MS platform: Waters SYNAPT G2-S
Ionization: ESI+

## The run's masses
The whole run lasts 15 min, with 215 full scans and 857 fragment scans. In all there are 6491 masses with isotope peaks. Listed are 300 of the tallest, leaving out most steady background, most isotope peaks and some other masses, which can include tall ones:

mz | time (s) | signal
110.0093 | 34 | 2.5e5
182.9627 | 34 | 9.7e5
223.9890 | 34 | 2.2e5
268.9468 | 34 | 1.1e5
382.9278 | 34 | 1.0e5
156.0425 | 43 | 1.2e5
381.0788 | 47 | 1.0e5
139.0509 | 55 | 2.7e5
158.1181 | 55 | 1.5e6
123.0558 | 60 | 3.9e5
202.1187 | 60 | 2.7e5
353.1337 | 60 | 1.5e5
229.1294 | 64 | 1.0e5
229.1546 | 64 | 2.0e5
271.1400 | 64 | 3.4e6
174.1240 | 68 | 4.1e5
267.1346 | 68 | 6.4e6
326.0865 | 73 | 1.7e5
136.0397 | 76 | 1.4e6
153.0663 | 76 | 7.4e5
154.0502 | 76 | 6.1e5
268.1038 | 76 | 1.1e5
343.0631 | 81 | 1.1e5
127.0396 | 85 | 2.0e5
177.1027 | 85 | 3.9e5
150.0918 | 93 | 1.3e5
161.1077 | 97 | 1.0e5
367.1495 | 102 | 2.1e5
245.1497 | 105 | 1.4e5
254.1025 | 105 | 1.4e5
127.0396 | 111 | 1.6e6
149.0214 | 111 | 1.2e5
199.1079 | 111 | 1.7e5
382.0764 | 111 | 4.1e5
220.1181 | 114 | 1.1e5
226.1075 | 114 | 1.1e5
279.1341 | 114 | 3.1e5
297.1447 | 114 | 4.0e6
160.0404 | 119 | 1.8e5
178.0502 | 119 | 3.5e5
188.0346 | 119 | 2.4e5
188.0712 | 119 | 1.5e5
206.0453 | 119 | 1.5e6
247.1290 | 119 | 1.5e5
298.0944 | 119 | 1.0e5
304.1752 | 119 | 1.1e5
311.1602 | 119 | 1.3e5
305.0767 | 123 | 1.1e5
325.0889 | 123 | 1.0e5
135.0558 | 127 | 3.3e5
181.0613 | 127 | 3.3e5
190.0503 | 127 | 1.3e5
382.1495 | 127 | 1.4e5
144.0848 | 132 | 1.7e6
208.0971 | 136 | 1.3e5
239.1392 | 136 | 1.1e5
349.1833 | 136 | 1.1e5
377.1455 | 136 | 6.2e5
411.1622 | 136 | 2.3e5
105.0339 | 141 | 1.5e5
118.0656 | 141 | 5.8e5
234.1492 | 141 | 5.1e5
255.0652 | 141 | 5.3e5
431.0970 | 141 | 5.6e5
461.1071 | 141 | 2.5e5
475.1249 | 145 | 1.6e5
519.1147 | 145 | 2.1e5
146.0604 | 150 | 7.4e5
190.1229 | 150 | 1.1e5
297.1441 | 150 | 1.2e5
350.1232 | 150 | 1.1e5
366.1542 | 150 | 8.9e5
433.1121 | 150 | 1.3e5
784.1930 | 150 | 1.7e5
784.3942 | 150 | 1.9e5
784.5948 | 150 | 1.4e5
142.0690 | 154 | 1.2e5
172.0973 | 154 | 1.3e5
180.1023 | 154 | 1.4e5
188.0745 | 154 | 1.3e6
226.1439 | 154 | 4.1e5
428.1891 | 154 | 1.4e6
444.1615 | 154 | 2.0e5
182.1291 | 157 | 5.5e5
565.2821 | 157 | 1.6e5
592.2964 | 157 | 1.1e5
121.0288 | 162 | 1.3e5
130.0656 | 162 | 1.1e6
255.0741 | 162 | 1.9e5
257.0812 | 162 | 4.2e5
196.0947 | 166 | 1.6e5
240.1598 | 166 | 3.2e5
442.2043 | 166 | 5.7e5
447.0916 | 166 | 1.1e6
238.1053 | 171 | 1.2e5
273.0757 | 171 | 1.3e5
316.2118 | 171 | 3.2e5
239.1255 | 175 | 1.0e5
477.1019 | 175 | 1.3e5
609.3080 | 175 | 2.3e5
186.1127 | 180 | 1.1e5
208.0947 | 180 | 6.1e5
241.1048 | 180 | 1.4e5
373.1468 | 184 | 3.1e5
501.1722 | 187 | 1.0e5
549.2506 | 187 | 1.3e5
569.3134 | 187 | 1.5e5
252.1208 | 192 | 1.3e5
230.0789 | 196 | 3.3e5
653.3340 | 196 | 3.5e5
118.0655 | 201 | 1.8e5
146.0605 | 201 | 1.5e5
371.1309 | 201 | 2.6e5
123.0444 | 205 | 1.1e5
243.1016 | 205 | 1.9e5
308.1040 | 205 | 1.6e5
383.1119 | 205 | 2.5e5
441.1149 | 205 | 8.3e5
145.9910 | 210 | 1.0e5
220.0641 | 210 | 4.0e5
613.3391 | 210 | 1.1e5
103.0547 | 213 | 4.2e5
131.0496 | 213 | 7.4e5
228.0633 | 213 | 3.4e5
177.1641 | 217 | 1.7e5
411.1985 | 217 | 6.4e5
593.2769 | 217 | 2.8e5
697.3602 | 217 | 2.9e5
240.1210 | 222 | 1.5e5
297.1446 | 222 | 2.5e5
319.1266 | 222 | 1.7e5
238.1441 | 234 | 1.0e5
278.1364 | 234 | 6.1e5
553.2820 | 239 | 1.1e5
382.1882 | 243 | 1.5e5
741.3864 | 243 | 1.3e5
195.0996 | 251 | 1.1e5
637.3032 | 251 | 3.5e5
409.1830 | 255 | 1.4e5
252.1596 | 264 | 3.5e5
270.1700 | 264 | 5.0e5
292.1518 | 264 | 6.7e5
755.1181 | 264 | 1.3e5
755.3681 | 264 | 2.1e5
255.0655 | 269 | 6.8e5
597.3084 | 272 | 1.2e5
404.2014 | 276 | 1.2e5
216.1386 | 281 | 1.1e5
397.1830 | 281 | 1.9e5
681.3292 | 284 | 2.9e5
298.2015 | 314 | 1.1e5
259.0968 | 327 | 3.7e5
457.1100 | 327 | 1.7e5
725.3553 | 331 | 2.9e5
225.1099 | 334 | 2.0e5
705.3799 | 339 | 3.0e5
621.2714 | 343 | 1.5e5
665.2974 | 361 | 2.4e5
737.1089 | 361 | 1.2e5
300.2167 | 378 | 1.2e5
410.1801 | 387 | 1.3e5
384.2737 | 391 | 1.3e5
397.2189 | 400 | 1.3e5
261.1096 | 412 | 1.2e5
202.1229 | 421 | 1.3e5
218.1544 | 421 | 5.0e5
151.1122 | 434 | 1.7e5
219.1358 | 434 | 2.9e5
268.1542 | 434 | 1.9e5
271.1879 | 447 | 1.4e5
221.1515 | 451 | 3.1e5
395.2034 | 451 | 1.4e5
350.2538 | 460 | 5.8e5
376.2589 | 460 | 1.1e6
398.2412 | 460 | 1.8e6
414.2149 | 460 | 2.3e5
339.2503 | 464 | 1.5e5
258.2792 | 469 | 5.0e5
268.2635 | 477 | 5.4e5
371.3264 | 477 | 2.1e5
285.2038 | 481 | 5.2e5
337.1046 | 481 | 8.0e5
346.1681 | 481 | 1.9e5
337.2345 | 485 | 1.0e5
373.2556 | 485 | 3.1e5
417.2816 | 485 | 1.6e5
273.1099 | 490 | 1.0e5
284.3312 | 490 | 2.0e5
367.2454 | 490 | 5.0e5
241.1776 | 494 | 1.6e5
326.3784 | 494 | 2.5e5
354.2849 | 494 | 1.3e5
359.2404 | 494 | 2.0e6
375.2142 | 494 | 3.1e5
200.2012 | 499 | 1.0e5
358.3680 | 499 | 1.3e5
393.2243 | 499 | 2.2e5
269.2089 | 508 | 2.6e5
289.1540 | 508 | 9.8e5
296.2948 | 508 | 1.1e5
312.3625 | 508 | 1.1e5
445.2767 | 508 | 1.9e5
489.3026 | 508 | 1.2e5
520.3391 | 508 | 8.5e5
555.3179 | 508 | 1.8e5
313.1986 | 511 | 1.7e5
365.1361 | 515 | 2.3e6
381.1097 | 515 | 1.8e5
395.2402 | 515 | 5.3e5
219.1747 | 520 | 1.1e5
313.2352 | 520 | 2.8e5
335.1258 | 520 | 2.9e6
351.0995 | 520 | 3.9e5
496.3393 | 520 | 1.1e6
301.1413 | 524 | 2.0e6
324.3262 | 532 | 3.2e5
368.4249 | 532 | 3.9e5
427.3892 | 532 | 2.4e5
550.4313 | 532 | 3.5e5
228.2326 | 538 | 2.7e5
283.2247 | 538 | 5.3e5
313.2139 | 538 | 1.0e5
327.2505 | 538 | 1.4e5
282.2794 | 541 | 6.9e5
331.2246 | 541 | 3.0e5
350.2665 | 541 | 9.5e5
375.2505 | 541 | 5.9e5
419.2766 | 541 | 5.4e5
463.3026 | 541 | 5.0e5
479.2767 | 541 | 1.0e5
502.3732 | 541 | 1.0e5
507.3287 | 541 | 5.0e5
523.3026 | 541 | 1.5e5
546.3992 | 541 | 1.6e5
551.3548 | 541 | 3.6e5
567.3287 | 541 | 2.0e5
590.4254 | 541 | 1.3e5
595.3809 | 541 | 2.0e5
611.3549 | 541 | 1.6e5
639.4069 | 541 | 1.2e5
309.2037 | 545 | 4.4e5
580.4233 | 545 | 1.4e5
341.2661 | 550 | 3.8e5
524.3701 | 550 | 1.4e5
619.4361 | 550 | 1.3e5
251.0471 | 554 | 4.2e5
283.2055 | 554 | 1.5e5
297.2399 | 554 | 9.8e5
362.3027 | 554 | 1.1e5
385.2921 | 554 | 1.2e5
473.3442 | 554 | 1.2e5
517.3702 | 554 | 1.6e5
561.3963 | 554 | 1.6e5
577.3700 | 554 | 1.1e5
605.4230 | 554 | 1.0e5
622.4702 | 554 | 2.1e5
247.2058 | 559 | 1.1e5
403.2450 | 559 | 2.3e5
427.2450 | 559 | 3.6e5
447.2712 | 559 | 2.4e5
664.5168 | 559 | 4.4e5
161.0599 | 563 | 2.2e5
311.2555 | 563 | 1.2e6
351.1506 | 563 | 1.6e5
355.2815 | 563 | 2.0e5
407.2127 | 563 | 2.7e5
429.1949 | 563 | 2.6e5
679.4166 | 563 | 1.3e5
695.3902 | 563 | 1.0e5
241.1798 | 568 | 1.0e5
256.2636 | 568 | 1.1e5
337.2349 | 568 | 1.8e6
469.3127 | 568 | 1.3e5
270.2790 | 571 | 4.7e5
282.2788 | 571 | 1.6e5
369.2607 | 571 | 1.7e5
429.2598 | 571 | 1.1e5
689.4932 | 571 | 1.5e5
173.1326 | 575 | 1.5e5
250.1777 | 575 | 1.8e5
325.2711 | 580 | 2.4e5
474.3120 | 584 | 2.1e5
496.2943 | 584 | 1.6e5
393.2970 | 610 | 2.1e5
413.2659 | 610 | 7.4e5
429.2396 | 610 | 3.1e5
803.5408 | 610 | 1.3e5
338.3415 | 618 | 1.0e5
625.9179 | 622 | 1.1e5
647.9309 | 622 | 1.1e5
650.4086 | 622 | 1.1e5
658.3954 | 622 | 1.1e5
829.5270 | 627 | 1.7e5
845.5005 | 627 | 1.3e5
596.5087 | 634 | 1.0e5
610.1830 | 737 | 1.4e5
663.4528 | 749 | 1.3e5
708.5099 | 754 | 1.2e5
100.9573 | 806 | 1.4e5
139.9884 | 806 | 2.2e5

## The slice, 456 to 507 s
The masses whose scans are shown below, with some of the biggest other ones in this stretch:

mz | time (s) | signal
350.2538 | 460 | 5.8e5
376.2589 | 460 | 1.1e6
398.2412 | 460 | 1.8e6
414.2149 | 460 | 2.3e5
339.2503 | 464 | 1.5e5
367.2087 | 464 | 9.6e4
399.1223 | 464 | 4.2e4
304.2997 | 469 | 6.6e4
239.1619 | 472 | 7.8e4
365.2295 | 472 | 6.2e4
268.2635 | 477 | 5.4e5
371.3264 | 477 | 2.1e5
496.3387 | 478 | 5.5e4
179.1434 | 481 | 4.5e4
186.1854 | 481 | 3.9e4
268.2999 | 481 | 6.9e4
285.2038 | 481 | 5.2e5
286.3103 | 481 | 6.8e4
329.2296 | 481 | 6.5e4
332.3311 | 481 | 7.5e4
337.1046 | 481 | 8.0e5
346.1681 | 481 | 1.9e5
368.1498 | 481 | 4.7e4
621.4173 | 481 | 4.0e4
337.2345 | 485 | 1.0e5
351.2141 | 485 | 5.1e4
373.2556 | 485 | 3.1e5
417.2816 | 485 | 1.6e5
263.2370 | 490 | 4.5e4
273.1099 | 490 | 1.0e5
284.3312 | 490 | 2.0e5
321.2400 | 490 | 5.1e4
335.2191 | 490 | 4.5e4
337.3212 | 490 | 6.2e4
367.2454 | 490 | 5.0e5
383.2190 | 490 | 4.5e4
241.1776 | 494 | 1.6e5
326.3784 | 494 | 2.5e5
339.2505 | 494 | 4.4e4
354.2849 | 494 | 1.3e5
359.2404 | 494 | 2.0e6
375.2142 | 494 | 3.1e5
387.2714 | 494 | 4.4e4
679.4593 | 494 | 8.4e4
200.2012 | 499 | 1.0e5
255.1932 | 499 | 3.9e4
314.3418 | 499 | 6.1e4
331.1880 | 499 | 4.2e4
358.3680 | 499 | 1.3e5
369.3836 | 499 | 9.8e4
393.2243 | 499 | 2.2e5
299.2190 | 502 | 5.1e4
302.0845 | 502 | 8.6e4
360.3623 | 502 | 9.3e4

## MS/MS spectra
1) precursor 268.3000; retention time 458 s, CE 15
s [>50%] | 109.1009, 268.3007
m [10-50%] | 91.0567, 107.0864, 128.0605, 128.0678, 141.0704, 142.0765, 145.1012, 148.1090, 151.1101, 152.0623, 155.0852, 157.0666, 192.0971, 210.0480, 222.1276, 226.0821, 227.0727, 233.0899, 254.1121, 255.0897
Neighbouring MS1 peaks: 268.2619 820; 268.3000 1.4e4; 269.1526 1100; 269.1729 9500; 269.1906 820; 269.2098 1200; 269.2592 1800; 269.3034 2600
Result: Tentative composition C18H38N+. Much of the strong signal is not assigned to this ion.

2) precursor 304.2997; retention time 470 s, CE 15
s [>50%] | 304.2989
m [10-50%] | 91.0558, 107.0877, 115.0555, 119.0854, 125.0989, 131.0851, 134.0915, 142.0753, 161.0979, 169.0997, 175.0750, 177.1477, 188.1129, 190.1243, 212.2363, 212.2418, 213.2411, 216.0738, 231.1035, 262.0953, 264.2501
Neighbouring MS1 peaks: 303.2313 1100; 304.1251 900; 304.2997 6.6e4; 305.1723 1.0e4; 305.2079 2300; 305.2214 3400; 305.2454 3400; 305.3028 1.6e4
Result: Tentative composition C21H38N+. This spectrum alone may not be enough to confirm it. Much of the strong signal is not assigned to this ion.

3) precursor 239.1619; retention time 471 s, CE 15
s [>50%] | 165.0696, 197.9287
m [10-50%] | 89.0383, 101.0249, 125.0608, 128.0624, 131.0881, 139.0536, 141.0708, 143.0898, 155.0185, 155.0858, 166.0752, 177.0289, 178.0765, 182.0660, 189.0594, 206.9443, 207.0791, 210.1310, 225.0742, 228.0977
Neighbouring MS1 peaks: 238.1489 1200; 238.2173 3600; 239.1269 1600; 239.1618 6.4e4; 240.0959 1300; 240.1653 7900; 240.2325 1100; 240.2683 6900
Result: No annotation.

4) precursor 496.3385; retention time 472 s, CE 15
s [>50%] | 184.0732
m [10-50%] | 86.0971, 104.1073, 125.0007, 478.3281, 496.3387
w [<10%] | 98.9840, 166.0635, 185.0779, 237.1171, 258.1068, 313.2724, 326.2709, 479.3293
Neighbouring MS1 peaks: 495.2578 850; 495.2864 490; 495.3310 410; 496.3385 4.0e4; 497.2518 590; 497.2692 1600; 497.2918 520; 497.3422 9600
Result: Lipid: LPC 16:0 (C24H50NO7P, [M+H]+).
Peaks: m/z 496.3387 precursor | m/z 478.3281 C24H49NO6P+ (H2O lost) | m/z 313.2724 C19H37O3+ (C5H14NO4P lost) | m/z 184.0732 C5H15NO4P+ | m/z 125.0007 C2H6O4P+ | m/z 104.1073 C5H14NO+ | m/z 86.0971 C5H12N+

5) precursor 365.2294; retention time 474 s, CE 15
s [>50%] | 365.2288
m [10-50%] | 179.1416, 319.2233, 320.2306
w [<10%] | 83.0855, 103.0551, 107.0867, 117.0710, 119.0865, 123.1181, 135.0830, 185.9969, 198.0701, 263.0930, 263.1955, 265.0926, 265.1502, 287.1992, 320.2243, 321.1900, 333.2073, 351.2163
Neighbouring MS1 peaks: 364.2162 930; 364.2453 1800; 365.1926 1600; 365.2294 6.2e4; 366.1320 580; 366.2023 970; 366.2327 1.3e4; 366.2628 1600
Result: Losses from the precursor: CH2O2 to 319.2233. Fragments with one fitting formula: 123.1181 C9H15+, 119.0865 C9H11+, 117.0710 C9H9+, 107.0867 C8H11+, 103.0551 C8H7+, 83.0855 C6H11+. Ranked ion formulas (unconfirmed): C16H33N2O7+, score 0.44.

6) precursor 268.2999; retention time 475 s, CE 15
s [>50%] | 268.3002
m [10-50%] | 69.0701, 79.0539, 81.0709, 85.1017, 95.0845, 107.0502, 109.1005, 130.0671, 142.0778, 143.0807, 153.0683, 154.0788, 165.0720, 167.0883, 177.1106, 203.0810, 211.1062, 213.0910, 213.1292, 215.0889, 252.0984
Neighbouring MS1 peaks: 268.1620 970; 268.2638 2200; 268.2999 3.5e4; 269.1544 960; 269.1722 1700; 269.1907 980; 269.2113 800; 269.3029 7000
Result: Tentative composition C18H38N+. This ion alone may not settle the call.

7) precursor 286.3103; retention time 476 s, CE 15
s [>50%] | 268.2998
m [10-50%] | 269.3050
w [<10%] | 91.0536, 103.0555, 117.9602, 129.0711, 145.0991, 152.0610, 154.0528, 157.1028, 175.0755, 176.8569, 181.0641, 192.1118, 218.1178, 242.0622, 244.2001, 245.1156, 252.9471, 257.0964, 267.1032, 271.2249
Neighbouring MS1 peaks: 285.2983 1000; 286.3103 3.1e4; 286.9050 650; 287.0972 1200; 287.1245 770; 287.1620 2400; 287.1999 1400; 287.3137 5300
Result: Tentatively the lipid SPB 18:0;O (C18H39NO, [M+H]+).
Peaks: m/z 268.2998 C18H38N+ (H2O lost)

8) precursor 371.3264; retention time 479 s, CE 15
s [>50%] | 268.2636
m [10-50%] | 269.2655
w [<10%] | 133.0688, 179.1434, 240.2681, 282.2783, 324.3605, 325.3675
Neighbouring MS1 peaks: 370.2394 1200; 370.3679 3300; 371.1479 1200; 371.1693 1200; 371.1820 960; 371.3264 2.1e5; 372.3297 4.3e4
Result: Ion formula C21H43N2O3+; adduct and structure open. Class: Carboxylic acids and derivatives.
Peaks: m/z 282.2783 C18H36NO+ (C3H7NO2 lost) | m/z 268.2636 C17H34NO+ (C4H9NO2 lost)

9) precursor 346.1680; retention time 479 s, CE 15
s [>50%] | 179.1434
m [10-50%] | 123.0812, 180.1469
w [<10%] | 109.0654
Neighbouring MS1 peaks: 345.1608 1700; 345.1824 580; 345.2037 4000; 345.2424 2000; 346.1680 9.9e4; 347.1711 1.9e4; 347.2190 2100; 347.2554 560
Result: Ion formula C16H28NO5S+; adduct and structure open.
Peaks: m/z 179.1434 C12H19O+ (C4H9NO4S lost) | m/z 123.0812 C8H11O+ | m/z 109.0654 C7H9O+

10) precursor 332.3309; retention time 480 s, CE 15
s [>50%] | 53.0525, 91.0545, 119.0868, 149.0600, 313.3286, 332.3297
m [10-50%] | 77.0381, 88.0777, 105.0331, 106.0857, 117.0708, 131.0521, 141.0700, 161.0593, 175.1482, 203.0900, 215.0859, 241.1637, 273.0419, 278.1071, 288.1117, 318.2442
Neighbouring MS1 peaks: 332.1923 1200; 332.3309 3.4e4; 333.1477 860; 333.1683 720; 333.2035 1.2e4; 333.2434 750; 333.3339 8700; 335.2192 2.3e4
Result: Tentative composition C23H42N+. This spectrum alone may not be enough to confirm it.

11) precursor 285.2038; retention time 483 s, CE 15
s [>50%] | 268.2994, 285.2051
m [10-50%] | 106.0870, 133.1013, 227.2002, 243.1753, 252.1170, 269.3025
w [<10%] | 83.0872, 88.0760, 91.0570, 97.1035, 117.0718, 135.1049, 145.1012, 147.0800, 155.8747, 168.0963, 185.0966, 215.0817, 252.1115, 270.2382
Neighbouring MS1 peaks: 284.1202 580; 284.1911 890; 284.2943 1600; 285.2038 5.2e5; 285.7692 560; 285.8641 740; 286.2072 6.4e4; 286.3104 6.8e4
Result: Fragments with one fitting formula: 106.0870 C4H12NO2+, 83.0872 C6H11+.

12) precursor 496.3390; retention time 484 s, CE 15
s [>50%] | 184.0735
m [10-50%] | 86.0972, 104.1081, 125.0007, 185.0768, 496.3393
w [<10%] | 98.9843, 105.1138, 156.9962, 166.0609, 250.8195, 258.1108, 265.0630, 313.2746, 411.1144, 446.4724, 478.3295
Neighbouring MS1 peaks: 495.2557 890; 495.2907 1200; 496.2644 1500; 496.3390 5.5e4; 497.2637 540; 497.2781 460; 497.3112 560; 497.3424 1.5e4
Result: Level 3: LPC 16:0 | C24H50NO7P | [M+H]+. The spectrum gives chain length, not branching or attachment site.
Peaks: m/z 496.3393 precursor | m/z 478.3295 C24H49NO6P+ (H2O lost) | m/z 313.2746 C19H37O3+ (C5H14NO4P lost) | m/z 184.0735 C5H15NO4P+ | m/z 125.0007 C2H6O4P+ | m/z 104.1081 C5H14NO+ | m/z 86.0972 C5H12N+

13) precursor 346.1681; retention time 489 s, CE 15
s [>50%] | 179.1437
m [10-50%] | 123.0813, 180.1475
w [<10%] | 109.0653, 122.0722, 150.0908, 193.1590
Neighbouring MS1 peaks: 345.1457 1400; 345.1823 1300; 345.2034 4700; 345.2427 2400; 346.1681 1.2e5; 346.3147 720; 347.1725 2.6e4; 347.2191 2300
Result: Ion formula C16H28NO5S+; adduct and structure open.
Peaks: m/z 179.1437 C12H19O+ (C4H9NO4S lost) | m/z 123.0813 C8H11O+ | m/z 109.0653 C7H9O+

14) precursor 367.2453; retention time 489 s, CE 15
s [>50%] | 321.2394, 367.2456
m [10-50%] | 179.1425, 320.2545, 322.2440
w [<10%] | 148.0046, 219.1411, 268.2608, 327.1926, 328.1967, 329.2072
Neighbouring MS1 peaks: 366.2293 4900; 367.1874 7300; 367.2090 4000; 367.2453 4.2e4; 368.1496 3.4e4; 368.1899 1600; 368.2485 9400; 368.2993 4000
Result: [M+Na]+ of C19H36O5; probably bempedoic acid, CC(C)(CCCCCC(O)CCCCCC(C)(C)C(=O)O)C(=O)O or a near isomer.
Peaks: m/z 367.2456 precursor | m/z 321.2394 C18H34NaO3+ (CH2O2 lost)

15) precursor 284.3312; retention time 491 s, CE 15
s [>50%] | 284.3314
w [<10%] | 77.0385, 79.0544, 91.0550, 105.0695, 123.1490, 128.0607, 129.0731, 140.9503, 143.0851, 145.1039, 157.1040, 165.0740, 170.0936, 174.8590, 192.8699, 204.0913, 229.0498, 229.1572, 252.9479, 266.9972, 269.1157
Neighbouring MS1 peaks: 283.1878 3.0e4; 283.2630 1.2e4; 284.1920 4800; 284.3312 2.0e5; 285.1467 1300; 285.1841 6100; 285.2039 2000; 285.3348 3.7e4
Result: No annotation.

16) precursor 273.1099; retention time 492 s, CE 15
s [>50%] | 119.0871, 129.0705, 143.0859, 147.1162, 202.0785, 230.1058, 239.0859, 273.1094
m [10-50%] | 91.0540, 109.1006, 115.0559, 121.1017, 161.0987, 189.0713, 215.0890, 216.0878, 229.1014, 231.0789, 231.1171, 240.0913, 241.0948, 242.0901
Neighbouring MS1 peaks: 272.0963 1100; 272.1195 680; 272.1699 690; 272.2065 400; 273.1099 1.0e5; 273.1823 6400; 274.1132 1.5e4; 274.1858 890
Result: Losses from the precursor: HNCO to 230.1058. Fragments with one fitting formula: 129.0705 C10H9+, 121.1017 C9H13+, 119.0871 C9H11+.

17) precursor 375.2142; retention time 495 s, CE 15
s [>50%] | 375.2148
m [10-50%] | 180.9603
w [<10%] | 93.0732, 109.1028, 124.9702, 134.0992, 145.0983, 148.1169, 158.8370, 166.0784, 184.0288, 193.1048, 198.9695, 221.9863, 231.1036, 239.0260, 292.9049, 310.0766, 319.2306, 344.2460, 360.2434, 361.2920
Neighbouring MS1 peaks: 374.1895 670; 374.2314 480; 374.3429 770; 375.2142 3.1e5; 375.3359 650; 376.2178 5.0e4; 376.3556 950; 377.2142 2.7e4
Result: Fragments with one fitting formula: 109.1028 C8H13+.

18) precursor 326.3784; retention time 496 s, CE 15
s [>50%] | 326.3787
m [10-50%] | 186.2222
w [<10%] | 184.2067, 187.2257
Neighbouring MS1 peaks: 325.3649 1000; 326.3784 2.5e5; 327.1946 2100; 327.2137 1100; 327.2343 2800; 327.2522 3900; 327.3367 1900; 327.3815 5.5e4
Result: Didecyl-dimethylammonium, CCCCCCCCCC[N+](C)(C)CCCCCCCCCC or a close isomer (C22H48N, [M]+). Class: Organonitrogen compounds.
Peaks: m/z 326.3787 precursor | m/z 186.2222 C12H28N+ (C10H20 lost) | m/z 184.2067 C12H26N+ (C10H22 lost)

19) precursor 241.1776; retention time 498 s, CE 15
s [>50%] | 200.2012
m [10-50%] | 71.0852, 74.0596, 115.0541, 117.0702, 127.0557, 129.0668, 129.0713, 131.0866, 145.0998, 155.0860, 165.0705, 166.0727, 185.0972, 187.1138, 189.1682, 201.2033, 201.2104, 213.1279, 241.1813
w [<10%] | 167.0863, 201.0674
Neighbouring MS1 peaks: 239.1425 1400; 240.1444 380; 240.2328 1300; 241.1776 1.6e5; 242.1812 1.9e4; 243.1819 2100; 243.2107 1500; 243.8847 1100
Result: Fragments with one fitting formula: 71.0852 C5H11+.

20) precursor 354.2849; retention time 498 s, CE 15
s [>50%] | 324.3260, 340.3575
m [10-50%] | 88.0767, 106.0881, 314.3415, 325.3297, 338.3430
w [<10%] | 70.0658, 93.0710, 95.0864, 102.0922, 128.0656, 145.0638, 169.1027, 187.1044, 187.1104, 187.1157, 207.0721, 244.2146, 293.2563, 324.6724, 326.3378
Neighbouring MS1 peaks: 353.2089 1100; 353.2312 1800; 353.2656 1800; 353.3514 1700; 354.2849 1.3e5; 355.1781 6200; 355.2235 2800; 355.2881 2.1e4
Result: Fragments with one fitting formula: 106.0881 C4H12NO2+, 88.0767 C4H10NO+.

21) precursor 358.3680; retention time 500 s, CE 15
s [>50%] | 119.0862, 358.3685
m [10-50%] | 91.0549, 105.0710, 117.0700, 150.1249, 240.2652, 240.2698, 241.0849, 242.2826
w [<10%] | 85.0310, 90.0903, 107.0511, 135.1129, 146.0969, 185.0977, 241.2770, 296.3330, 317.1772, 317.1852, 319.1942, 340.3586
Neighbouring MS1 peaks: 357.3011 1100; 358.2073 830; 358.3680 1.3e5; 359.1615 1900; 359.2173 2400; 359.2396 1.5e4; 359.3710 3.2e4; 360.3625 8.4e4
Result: Tentative composition C22H48NO2+. This spectrum alone may not be enough to confirm it.

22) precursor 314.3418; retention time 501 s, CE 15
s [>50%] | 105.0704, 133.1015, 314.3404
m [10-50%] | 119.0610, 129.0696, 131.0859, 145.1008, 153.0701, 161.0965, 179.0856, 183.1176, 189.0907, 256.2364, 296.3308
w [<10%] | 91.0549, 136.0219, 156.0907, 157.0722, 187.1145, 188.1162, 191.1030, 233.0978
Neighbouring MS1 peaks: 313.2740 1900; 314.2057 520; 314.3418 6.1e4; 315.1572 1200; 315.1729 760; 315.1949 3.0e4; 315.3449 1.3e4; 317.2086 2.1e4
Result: Losses from the precursor: H2O to 296.3308. Fragments with one fitting formula: 105.0704 C8H9+, 91.0549 C7H7+.

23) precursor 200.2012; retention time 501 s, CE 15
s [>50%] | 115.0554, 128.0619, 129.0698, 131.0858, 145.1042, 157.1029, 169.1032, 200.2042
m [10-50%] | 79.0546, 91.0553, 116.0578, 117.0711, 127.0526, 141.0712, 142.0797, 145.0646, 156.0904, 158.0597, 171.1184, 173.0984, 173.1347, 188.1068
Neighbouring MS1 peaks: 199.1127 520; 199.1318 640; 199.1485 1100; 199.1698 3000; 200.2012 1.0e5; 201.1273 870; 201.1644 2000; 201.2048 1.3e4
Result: Tentative composition C12H26NO+. Much of the strong signal is not assigned to this ion.

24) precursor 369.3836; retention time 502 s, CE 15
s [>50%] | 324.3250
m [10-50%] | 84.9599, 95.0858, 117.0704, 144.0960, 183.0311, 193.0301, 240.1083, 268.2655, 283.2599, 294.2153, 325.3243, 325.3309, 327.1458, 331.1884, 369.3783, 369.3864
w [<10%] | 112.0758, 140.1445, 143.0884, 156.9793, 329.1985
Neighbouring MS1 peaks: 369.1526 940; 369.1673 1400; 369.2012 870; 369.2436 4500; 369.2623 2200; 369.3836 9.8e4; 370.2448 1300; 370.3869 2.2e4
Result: Tentative composition C23H49N2O+.

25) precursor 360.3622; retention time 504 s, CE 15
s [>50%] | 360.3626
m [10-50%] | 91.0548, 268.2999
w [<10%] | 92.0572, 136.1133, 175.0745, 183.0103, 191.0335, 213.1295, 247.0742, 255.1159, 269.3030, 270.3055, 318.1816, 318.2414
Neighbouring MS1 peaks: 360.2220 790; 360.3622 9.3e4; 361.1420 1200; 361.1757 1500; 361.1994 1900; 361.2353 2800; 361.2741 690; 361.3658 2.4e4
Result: Fragments with one fitting formula: 91.0548 C7H7+. Ranked ion formulas (unconfirmed): C25H46N+, score 0.41.

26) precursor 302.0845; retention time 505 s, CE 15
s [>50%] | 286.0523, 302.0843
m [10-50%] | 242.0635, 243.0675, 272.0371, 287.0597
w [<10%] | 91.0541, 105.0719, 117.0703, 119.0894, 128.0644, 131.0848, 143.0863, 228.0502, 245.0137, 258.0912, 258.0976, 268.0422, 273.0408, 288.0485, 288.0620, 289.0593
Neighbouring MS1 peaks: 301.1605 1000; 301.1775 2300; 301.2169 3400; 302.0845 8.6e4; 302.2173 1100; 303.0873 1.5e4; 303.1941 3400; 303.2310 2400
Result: Losses from the precursor: C2H4O2 to 242.0635. Ranked ion formulas (unconfirmed): C16H16NO3S+, score 0.69. The first would be C16H15NO3S as [M+H]+. If C16H16NO3S+: peaks explained: 286.0523 C15H12NO3S+, 272.0371 C14H10NO3S+, 242.0635 C14H12NOS+, 228.0502 C13H10NOS+, 131.0848 C10H11+.

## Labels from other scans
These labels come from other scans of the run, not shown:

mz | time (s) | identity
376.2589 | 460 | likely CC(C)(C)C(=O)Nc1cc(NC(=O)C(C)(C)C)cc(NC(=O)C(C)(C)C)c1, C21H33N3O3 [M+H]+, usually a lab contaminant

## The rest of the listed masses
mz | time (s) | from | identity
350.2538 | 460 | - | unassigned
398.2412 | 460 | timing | probably [M+Na]+ of the molecule that gives 376.2589 (C21H33N3O3), usually a lab contaminant
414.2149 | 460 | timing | probably [M+K]+ of the molecule that gives 376.2589 (C21H33N3O3), usually a lab contaminant
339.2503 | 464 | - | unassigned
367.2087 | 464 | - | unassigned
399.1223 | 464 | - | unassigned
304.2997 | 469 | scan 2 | tentatively C21H38N+ (the spectrum may be mixed)
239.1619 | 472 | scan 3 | unassigned
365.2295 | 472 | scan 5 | unassigned
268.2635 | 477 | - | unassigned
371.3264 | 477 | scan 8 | C21H43N2O3+
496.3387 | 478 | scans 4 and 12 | LPC 16:0, C24H50NO7P [M+H]+
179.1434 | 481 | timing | probably an in-source fragment of the molecule that gives 346.1681 (C16H28NO5S+)
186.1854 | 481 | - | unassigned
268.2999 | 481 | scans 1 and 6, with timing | C18H38N+, probably an in-source fragment of the molecule that gives 286.3103 (tentatively SPB 18:0;O)
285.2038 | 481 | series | probably a PEG-type polymer or detergent, in a series 44.026 Da apart in neutral mass
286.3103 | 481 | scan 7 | tentatively SPB 18:0;O, C18H39NO [M+H]+
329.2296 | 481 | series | probably a PEG-type polymer or detergent, in a series 44.026 Da apart in neutral mass
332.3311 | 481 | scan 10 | tentatively C23H42N+
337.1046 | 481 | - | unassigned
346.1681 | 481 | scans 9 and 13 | C16H28NO5S+
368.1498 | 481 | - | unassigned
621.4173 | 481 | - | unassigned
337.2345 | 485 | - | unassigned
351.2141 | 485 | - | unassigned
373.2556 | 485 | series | probably a PEG-type polymer or detergent, in a series 44.026 Da apart in neutral mass
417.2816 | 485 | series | probably a PEG-type polymer or detergent, in a series 44.026 Da apart in neutral mass
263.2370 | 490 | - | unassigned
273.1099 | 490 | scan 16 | unassigned
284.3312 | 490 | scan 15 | unassigned
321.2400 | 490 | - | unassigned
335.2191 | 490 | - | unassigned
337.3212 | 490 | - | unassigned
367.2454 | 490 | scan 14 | likely bempedoic acid or an isomer, C19H36O5 [M+Na]+
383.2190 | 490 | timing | probably [M+K]+ of the molecule that gives 367.2454 (likely bempedoic acid or an isomer)
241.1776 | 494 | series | probably a PEG-type polymer or detergent, in a series 44.026 Da apart in neutral mass
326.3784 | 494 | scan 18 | Didecyl-dimethylammonium or an isomer, C22H48N [M]+, usually a lab contaminant
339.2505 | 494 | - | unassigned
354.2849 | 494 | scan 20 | unassigned
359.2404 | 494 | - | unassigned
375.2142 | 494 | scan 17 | unassigned
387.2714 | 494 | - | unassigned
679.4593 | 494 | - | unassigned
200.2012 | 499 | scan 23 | tentatively C12H26NO+ (the spectrum may be mixed)
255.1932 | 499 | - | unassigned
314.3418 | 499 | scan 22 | unassigned
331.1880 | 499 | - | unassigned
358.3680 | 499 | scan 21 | tentatively C22H48NO2+
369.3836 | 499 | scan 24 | tentatively C23H49N2O+
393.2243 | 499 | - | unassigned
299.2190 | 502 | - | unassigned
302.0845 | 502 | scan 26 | unassigned
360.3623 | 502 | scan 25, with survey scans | probably an isotope peak of 358.3680

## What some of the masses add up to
- At 460 s, 3 masses probably come from one molecule, likely CC(C)(C)C(=O)Nc1cc(NC(=O)C(C)(C)C)cc(NC(=O)C(C)(C)C)c1 (C21H33N3O3), usually a lab contaminant: 376.2589 [M+H]+, 398.2412 [M+Na]+ and 414.2149 [M+K]+.
- At 481 s, 2 masses probably come from one molecule, tentatively SPB 18:0;O (C18H39NO): 286.3103 [M+H]+ and 268.2999 fragment.
- At 490 s, 2 masses probably come from one molecule, likely bempedoic acid or an isomer (C19H36O5): 367.2454 [M+Na]+ and 383.2190 [M+K]+.